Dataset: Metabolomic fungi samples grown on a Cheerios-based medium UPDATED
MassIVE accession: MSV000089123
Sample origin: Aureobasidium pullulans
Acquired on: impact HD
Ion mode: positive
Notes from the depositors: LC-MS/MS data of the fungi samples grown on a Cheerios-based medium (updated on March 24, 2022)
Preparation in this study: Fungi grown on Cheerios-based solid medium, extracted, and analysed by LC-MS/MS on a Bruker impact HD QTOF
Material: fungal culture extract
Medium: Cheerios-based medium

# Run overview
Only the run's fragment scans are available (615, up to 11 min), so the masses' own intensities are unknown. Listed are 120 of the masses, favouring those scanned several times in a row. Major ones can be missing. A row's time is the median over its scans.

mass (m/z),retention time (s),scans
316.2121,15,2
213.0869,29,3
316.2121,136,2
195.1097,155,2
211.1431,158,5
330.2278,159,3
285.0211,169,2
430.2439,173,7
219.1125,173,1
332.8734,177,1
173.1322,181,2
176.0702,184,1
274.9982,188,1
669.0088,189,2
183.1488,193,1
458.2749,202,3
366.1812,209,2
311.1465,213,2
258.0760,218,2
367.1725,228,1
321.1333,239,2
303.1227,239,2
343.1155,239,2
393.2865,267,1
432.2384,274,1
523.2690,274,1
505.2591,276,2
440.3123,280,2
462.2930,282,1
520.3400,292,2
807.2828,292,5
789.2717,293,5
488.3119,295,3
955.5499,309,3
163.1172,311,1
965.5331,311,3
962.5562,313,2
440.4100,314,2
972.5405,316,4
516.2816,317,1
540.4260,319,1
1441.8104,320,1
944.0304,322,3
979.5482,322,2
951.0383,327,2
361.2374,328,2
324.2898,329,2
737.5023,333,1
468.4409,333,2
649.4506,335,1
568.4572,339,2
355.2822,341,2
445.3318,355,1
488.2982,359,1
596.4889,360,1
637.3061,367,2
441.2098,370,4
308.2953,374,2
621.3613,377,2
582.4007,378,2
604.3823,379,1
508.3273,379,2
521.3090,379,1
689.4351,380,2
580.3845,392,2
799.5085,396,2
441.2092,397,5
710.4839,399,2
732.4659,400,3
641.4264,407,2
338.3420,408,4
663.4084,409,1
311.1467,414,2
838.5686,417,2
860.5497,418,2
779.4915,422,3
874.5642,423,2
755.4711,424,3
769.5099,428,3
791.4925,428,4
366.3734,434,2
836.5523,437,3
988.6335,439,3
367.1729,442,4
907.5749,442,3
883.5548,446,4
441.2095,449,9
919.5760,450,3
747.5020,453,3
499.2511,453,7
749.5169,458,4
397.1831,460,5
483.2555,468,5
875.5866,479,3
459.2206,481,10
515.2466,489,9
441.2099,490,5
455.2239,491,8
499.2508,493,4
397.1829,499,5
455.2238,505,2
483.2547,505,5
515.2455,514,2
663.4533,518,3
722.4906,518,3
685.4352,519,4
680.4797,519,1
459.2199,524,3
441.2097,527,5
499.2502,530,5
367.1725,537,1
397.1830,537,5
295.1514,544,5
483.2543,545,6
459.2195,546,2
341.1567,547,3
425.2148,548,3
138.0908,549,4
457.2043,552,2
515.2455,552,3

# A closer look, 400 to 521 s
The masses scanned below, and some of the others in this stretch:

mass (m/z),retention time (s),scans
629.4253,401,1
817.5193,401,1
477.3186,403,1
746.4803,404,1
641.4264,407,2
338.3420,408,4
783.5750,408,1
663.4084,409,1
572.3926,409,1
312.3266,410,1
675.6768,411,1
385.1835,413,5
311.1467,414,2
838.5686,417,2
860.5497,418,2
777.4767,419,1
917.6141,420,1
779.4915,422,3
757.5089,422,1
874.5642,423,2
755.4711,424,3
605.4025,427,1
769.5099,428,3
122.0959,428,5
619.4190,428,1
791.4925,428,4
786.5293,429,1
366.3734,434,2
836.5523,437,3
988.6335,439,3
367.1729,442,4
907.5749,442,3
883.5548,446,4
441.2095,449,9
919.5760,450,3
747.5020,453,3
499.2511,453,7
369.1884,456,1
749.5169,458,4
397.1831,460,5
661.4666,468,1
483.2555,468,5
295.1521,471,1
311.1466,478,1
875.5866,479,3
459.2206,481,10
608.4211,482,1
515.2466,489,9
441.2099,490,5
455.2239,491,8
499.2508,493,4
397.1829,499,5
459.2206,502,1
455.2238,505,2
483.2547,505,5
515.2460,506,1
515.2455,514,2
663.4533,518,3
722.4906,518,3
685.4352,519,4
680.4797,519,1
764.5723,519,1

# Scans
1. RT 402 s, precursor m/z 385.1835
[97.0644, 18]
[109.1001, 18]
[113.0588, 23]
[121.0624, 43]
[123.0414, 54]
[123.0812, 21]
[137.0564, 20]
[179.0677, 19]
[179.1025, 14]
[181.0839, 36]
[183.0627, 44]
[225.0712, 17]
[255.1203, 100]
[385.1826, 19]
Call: By mass alone: 97.0644 C6H9O+. Formula candidates: C17H30NaO8+ 0.10.

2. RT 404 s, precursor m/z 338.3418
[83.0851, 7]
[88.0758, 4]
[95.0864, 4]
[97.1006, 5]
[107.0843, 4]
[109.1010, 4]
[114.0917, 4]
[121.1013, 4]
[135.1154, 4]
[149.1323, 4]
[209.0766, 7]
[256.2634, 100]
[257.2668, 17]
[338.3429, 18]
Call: Likely formula C22H43NO ([M+H]+, ion C22H44NO+). Class: Fatty Acyls.
Structure candidates for C22H43NO [M+H]+, most likely first:
  N-cyclohexylhexadecanamide, CCCCCCCCCCCCCCCC(=O)NC1CCCCC1 (41%)
  something else (59%)
Assigned peaks:
  338.3429 = C22H44NO+ precursor
  256.2634 = C16H34NO+ (C6H10 lost)
  149.1323 = C11H17+
  121.1013 = C9H13+
  109.1010 = C8H13+
  107.0843 = C8H11+
  97.1006 = C7H13+
  88.0758 = C4H10NO+
  83.0851 = C6H11+

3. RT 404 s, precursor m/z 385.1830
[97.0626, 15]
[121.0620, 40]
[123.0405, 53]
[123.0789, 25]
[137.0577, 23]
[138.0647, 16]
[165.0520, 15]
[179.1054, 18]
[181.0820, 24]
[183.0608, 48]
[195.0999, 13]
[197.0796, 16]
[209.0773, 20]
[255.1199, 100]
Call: Unassigned.

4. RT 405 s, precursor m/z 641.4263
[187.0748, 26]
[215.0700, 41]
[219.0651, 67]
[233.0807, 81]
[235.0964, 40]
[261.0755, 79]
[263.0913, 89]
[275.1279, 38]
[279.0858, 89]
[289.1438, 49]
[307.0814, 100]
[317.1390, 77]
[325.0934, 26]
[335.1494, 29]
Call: Tentative composition C35H61O10+. This ion alone may not settle the call.
Assigned peaks:
  335.1494 = C18H23O6+
  307.0814 = C15H15O7+
  289.1438 = C17H21O4+
  279.0858 = C14H15O6+
  275.1279 = C16H19O4+
  263.0913 = C14H15O5+
  261.0755 = C14H13O5+
  235.0964 = C13H15O4+
  233.0807 = C13H13O4+
  219.0651 = C12H11O4+
  215.0700 = C13H11O3+
  187.0748 = C12H11O2+

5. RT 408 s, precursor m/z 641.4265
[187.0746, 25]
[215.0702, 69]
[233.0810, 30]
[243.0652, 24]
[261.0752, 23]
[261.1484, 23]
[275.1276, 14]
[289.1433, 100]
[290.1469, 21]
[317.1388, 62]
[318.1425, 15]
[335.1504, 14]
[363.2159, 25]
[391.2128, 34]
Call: Likely formula C35H60O10 ([M+H]+, ion C35H61O10+). This ion alone may not settle the call.
Assigned peaks:
  363.2159 = C21H31O5+
  317.1388 = C18H21O5+
  289.1433 = C17H21O4+
  275.1276 = C16H19O4+
  261.1484 = C16H21O3+
  261.0752 = C14H13O5+
  243.0652 = C14H11O4+
  233.0810 = C13H13O4+
  215.0702 = C13H11O3+
  187.0746 = C12H11O2+

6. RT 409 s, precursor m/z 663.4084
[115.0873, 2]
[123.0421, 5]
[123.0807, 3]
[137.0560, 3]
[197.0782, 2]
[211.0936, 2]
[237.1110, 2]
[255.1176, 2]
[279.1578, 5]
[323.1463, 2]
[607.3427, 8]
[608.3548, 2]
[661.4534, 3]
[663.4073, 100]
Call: Elutes with scan 5, and the two masses fit one molecule, C35H60O10, as [M+H]+ there and [M+Na]+ here. So this ion is probably C35H60NaO10+.
Assigned peaks:
  663.4073 = C35H60NaO10+ precursor
  607.3427 = C31H52NaO10+ (C4H8 lost)
  323.1463 = C15H24NaO6+
  279.1578 = C16H23O4+
  237.1110 = C13H17O4+
  211.0936 = C9H16NaO4+
  197.0782 = C8H14NaO4+

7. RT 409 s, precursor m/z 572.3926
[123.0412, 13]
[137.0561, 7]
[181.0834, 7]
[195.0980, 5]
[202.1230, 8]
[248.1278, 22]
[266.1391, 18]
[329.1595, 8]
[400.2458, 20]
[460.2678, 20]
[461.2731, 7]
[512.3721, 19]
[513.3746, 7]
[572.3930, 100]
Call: Unassigned.

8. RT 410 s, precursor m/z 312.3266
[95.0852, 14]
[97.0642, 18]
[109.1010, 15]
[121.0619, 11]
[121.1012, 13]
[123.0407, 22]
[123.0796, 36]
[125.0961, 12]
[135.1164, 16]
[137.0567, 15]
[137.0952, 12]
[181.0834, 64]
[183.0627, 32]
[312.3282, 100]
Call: By mass alone: 109.1010 C8H13+, 97.0642 C6H9O+, 95.0852 C7H11+.

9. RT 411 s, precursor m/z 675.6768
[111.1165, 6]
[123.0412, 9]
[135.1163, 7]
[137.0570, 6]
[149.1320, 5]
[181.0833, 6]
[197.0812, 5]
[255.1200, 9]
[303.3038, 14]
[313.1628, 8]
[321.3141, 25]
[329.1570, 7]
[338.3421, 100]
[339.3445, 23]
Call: Elutes with scan 2, and together they fit one molecule, C22H43NO, as [M+H]+ there and [2M+H]+ here. A weak lead: FA 22:1 amide, C22H43NO, [2M+H]+. This ion alone may not settle the call.
Assigned peaks:
  338.3421 = C22H44NO+
  321.3141 = C22H41O+
  303.3038 = C22H39+
  149.1320 = C11H17+
  135.1163 = C10H15+
  111.1165 = C8H15+

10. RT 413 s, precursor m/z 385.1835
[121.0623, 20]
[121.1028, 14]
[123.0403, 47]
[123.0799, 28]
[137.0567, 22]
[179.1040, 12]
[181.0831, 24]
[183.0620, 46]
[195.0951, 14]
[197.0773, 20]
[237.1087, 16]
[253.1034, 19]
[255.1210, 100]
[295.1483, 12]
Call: Unassigned.

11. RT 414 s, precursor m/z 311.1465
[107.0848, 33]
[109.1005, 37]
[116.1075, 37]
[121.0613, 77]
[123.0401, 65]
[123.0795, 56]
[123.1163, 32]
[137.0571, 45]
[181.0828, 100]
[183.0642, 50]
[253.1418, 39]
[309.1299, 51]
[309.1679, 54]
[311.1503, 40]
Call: Tentative composition C14H24NaO6+.
Assigned peaks:
  183.0642 = C9H11O4+
  123.1163 = C9H15+
  121.0613 = C6H10NaO+
  109.1005 = C8H13+
  107.0848 = C8H11+

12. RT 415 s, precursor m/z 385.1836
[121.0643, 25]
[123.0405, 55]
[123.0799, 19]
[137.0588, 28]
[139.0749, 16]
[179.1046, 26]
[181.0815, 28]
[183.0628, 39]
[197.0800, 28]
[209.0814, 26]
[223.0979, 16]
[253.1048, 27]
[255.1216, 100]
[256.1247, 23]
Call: By mass alone: 121.0643 C8H9O+.

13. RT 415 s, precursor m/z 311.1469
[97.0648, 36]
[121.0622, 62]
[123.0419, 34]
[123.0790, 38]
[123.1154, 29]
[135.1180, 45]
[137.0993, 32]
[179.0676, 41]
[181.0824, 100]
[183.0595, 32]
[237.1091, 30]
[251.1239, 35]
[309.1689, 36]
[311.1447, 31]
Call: Tentative composition C14H24NaO6+.

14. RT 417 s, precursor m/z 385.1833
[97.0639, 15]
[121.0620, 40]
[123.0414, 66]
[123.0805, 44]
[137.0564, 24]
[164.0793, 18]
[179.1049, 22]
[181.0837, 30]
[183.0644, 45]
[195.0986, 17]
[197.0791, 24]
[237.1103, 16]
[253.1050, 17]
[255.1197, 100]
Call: Formula candidates: C17H30NaO8+ 0.27.

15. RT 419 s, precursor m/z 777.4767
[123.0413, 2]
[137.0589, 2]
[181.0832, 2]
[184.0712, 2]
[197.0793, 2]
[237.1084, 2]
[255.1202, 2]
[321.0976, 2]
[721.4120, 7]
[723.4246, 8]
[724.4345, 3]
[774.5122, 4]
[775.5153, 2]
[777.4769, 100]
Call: Mass differences fit C4H8 to 721.4120.

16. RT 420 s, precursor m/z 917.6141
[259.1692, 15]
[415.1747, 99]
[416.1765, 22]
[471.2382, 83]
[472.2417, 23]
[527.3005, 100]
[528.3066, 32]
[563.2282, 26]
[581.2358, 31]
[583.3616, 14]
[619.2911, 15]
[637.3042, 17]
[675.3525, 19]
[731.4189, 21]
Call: Tentatively CC(C)(C)c1cc(CCC(=O)OCC(CO)(COC(=O)CCc2cc(C(C)(C)C)c(O)c(C(C)(C)C)c2)COC(=O)CCc2cc(C(C)(C)C)c(O)c(C(C)(C)C)c2)cc(C(C)(C)C)c1O (C56H84O10, [M+H]+). This scan alone may not settle the call.
Structure candidates for C56H84O10 [M+H]+, most likely first:
  CC(C)(C)c1cc(CCC(=O)OCC(CO)(COC(=O)CCc2cc(C(C)(C)C)c(O)c(C(C)(C)C)c2)COC(=O)CCc2cc(C(C)(C)C)c(O)c(C(C)(C)C)c2)cc(C(C)(C)C)c1O (68%)
  something else (32%)
Assigned peaks:
  675.3525 = C40H51O9+
  619.2911 = C36H43O9+
  583.3616 = C35H51O7+
  581.2358 = C32H37O10+
  563.2282 = C32H35O9+
  527.3005 = C31H43O7+
  471.2382 = C27H35O7+
  415.1747 = C23H27O7+
  259.1692 = C17H23O2+

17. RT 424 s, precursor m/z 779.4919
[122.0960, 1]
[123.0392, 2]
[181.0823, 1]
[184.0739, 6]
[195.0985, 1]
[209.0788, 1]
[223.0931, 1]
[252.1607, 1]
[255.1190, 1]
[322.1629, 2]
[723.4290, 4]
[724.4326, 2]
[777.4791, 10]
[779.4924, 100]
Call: Mass differences fit C4H8 to 723.4290. By mass alone: 122.0960 C8H12N+.

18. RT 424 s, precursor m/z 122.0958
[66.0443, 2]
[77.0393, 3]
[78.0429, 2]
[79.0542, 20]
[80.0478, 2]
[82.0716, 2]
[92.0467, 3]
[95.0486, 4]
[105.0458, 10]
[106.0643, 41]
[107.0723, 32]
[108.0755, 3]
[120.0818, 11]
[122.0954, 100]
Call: By mass alone: 79.0542 C6H7+.

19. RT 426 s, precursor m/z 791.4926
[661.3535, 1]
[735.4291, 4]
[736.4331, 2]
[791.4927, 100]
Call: Tentative composition C42H72NaO12+. This scan alone may not settle the call.
Assigned peaks:
  791.4927 = C42H72NaO12+ precursor
  735.4291 = C38H64NaO12+ (C4H8 lost)
  661.3535 = C34H54NaO11+

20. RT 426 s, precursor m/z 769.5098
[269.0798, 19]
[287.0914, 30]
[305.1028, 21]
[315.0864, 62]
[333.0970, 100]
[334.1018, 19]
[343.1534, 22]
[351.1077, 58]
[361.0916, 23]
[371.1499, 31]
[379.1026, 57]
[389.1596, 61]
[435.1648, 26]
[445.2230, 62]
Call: Tentative composition C42H73O12+. This ion alone may not settle the call.
Assigned peaks:
  389.1596 = C21H25O7+
  379.1026 = C18H19O9+
  361.0916 = C18H17O8+
  351.1077 = C17H19O8+
  343.1534 = C20H23O5+
  333.0970 = C17H17O7+
  315.0864 = C17H15O6+
  287.0914 = C16H15O5+
  269.0798 = C16H13O4+

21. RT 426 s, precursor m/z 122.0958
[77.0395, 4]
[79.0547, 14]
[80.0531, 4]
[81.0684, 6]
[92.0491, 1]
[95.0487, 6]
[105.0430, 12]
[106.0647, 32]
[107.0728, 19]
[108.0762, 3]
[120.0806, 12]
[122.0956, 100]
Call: Likely formula C8H11N ([M+H]+, ion C8H12N+).
Structure candidates for C8H11N [M+H]+, most likely first:
  2,4,6-Trimethylpyridine, Cc1cc(C)nc(C)c1 (21%)
  3,5-Xylidine, Cc1cc(C)cc(N)c1 (4%)
  2,3-Xylidine, Cc1cccc(N)c1C (3%)
  2,4-Dimethylaniline, Cc1ccc(N)c(C)c1 (3%)
  something else (69%)
Assigned peaks:
  122.0956 = C8H12N+ precursor
  107.0728 = C7H9N+•
  106.0647 = C7H8N+ (CH4 lost)
  92.0491 = C6H6N+ (C2H6 lost)
  79.0547 = C6H7+ (C2H5N lost)

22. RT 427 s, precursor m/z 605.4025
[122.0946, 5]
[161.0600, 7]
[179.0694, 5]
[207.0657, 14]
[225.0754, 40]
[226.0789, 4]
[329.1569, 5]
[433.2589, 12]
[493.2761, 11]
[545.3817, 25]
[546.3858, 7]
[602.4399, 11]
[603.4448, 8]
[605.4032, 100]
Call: Tentative composition C33H58NaO8+.
Assigned peaks:
  605.4032 = C33H58NaO8+ precursor
  493.2761 = C25H42NaO8+
  329.1569 = C14H26NaO7+
  225.0754 = C11H13O5+
  207.0657 = C11H11O4+
  179.0694 = C10H11O3+
  161.0600 = C10H9O2+

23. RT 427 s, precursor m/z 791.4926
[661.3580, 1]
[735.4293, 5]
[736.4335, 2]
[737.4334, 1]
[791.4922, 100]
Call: Tentative composition C42H72NaO12+. This scan alone may not settle the call.
Assigned peaks:
  791.4922 = C42H72NaO12+ precursor
  735.4293 = C38H64NaO12+ (C4H8 lost)

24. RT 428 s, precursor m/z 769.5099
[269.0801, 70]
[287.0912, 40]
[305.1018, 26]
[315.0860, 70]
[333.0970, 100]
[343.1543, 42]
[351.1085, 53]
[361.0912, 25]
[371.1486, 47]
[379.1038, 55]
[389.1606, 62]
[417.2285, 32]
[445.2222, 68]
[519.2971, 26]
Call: Tentative composition C42H73O12+. This ion alone may not settle the call.

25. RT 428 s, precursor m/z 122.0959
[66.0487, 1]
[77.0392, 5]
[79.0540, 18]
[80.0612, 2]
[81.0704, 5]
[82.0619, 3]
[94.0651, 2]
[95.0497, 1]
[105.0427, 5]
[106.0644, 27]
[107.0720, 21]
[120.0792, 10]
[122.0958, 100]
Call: Likely formula C8H11N ([M+H]+, ion C8H12N+).
Structure candidates for C8H11N [M+H]+, most likely first:
  2,4,6-Trimethylpyridine, Cc1cc(C)nc(C)c1 (21%)
  3,5-Xylidine, Cc1cc(C)cc(N)c1 (4%)
  2,3-Xylidine, Cc1cccc(N)c1C (3%)
  2,4-Dimethylaniline, Cc1ccc(N)c(C)c1 (3%)
  something else (69%)
Assigned peaks:
  122.0958 = C8H12N+ precursor
  107.0720 = C7H9N+•
  106.0644 = C7H8N+ (CH4 lost)
  94.0651 = C6H8N+ (C2H4 lost)
  81.0704 = C6H9+ (C2H3N lost)
  79.0540 = C6H7+ (C2H5N lost)
  77.0392 = C6H5+ (C2H7N lost)

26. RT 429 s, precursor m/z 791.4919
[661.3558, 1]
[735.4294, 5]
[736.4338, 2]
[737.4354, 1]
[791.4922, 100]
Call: Tentative composition C42H72NaO12+. This scan alone may not settle the call.
Assigned peaks:
  791.4922 = C42H72NaO12+ precursor
  735.4294 = C38H64NaO12+ (C4H8 lost)
  661.3558 = C34H54NaO11+

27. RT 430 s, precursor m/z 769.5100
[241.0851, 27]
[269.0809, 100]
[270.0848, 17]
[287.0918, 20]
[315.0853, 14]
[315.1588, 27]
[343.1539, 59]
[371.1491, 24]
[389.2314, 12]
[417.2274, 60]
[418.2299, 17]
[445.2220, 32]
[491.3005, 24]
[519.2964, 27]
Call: Tentative composition C42H73O12+. This ion alone may not settle the call.
Assigned peaks:
  491.3005 = C28H43O7+
  417.2274 = C24H33O6+
  389.2314 = C23H33O5+
  371.1491 = C21H23O6+
  343.1539 = C20H23O5+
  315.1588 = C19H23O4+
  315.0853 = C17H15O6+
  287.0918 = C16H15O5+
  269.0809 = C16H13O4+
  241.0851 = C15H13O3+

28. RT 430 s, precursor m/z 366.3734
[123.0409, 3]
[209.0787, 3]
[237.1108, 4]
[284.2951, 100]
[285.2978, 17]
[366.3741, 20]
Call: [M+H]+ of C24H47NO; a weak lead is N-cyclohexyloctadecanamide, CCCCCCCCCCCCCCCCCC(=O)NC1CCCCC1 or something close to it. This scan alone may not settle the call.
Assigned peaks:
  366.3741 = C24H48NO+ precursor
  284.2951 = C18H38NO+ (C6H10 lost)

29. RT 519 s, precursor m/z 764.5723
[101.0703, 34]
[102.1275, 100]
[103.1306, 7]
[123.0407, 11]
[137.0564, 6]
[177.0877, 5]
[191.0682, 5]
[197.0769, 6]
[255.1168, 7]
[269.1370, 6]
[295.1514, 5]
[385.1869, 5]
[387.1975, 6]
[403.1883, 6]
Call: By mass alone: 102.1275 C6H16N+, 101.0703 C4H9N2O+.

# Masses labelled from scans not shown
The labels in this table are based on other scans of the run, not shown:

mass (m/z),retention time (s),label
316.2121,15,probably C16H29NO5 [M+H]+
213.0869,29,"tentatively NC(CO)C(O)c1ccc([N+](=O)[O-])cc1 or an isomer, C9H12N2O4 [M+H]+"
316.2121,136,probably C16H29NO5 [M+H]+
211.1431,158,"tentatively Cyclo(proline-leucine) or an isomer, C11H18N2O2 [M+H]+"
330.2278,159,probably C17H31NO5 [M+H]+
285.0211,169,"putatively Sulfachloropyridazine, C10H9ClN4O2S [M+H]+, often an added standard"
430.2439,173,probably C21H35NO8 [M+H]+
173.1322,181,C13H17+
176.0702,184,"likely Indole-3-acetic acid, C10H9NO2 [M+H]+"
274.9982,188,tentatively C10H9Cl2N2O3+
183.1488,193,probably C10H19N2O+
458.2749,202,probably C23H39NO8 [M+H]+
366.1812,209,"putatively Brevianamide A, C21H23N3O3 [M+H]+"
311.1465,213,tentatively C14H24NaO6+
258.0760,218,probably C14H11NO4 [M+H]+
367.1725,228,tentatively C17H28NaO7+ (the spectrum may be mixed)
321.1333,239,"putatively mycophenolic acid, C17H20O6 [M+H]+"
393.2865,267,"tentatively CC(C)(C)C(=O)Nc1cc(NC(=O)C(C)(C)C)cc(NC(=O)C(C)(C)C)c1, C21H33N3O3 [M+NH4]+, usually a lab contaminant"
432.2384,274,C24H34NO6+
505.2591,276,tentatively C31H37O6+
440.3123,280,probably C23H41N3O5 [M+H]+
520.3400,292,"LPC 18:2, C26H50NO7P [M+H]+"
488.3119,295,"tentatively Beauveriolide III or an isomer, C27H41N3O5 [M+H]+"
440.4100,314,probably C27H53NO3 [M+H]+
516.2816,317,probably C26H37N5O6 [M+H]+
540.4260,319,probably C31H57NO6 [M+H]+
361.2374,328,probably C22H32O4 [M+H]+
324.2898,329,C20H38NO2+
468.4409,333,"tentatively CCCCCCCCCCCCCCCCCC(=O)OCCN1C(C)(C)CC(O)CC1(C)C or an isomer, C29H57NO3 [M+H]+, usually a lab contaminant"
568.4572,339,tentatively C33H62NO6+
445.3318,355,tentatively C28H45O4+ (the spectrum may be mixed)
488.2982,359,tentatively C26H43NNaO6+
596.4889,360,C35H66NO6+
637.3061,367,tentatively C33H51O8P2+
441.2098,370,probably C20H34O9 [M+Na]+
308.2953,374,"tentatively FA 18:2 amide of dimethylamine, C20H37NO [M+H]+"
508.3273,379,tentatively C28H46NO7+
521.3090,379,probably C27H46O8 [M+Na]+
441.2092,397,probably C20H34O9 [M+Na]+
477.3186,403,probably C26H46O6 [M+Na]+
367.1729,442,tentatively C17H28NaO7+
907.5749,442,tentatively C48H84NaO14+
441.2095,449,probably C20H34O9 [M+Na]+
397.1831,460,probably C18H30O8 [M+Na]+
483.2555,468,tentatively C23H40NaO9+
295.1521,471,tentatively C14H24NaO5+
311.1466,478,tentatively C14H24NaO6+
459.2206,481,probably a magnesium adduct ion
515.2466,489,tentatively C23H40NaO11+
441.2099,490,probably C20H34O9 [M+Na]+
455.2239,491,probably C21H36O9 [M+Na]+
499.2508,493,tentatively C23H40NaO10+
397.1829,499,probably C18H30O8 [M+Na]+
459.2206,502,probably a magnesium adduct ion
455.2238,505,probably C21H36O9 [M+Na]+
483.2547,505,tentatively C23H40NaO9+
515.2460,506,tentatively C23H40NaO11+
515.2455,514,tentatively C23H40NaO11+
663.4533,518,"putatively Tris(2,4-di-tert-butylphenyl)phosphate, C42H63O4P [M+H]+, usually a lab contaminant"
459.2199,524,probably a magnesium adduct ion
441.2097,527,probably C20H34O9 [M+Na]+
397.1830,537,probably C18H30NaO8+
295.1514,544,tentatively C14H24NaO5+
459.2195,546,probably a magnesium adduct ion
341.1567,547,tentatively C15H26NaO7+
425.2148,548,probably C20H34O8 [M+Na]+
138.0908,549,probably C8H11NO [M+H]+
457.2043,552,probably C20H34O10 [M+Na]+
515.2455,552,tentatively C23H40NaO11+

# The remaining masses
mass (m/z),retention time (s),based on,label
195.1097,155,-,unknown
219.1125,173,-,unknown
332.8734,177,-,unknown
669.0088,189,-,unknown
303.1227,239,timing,probably [M+H-H2O]+ of the molecule that gives 321.1333 (putatively mycophenolic acid)
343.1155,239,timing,probably [M+Na]+ of the molecule that gives 321.1333 (putatively mycophenolic acid)
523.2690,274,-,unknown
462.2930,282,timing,probably [M+Na]+ of the molecule that gives 440.3123 (C23H41N3O5)
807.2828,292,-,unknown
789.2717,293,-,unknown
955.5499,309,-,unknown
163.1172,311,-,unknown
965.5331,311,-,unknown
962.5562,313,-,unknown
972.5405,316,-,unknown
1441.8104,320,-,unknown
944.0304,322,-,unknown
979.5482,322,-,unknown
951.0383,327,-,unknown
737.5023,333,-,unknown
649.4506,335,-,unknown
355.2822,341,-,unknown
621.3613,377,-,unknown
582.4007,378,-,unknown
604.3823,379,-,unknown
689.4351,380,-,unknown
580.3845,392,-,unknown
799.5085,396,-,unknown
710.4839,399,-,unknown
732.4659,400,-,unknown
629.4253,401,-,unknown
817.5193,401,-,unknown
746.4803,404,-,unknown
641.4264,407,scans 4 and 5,probably C35H60O10 [M+H]+
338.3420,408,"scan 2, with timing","probably [M+H]+ of the molecule that gives 675.6768 (tentatively FA 22:1 amide), usually a lab contaminant"
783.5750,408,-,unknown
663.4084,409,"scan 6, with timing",probably [M+Na]+ of the molecule that gives 641.4264 (C35H60O10)
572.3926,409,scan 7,unknown
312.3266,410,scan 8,unknown
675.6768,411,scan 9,"tentatively FA 22:1 amide, C22H43NO [2M+H]+, usually a lab contaminant"
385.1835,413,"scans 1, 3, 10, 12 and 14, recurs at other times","unknown (perhaps background, or a peak's tail)"
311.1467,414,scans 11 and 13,tentatively C14H24NaO6+
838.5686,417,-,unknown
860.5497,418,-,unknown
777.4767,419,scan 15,unknown
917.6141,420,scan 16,"tentatively CC(C)(C)c1cc(CCC(=O)OCC(CO)(COC(=O)CCc2cc(C(C)(C)C)c(O)c(C(C)(C)C)c2)COC(=O)CCc2cc(C(C)(C)C)c(O)c(C(C)(C)C)c2)cc(C(C)(C)C)c1O, C56H84O10 [M+H]+, usually a lab contaminant"
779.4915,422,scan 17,unknown
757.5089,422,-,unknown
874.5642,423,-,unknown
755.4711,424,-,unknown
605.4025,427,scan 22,tentatively C33H58NaO8+
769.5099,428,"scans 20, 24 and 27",tentatively C42H73O12+
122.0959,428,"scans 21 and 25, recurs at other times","probably C8H11N [M+H]+ (perhaps background, or a peak's tail)"
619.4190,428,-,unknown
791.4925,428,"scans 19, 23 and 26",tentatively C42H72NaO12+
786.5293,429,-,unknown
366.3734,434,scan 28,"tentatively N-cyclohexyloctadecanamide or an isomer, C24H47NO [M+H]+, usually a lab contaminant"
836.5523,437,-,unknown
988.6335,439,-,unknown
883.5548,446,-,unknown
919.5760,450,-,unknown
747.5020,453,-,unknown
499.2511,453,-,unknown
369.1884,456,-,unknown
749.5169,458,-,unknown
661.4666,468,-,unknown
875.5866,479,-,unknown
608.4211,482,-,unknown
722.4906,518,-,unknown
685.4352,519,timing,"probably [M+Na]+ of the molecule that gives 663.4533 (putatively Tris(2,4-di-tert-butylphenyl)phosphate), usually a lab contaminant"
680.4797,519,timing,"probably [M+NH4]+ of the molecule that gives 663.4533 (putatively Tris(2,4-di-tert-butylphenyl)phosphate), usually a lab contaminant"
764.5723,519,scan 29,unknown
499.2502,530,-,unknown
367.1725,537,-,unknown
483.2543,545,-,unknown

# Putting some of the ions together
- At 239 s, 3 masses probably come from one molecule, putatively mycophenolic acid (C17H20O6): 321.1333 [M+H]+, 343.1155 [M+Na]+ and 303.1227 [M+H-H2O]+.
- At 280 s, 2 masses probably come from one molecule, C23H41N3O5: 440.3123 [M+H]+ and 462.2930 [M+Na]+.
- At 407 s, 2 masses probably come from one molecule, C35H60O10: 641.4264 [M+H]+ and 663.4084 [M+Na]+.
- At 411 s, 2 masses probably come from one molecule, tentatively FA 22:1 amide (C22H43NO), usually a lab contaminant: 675.6768 [2M+H]+ and 338.3420 [M+H]+.
- At 518 s, 3 masses probably come from one molecule, putatively Tris(2,4-di-tert-butylphenyl)phosphate (C42H63O4P), usually a lab contaminant: 663.4533 [M+H]+, 685.4352 [M+Na]+ and 680.4797 [M+NH4]+.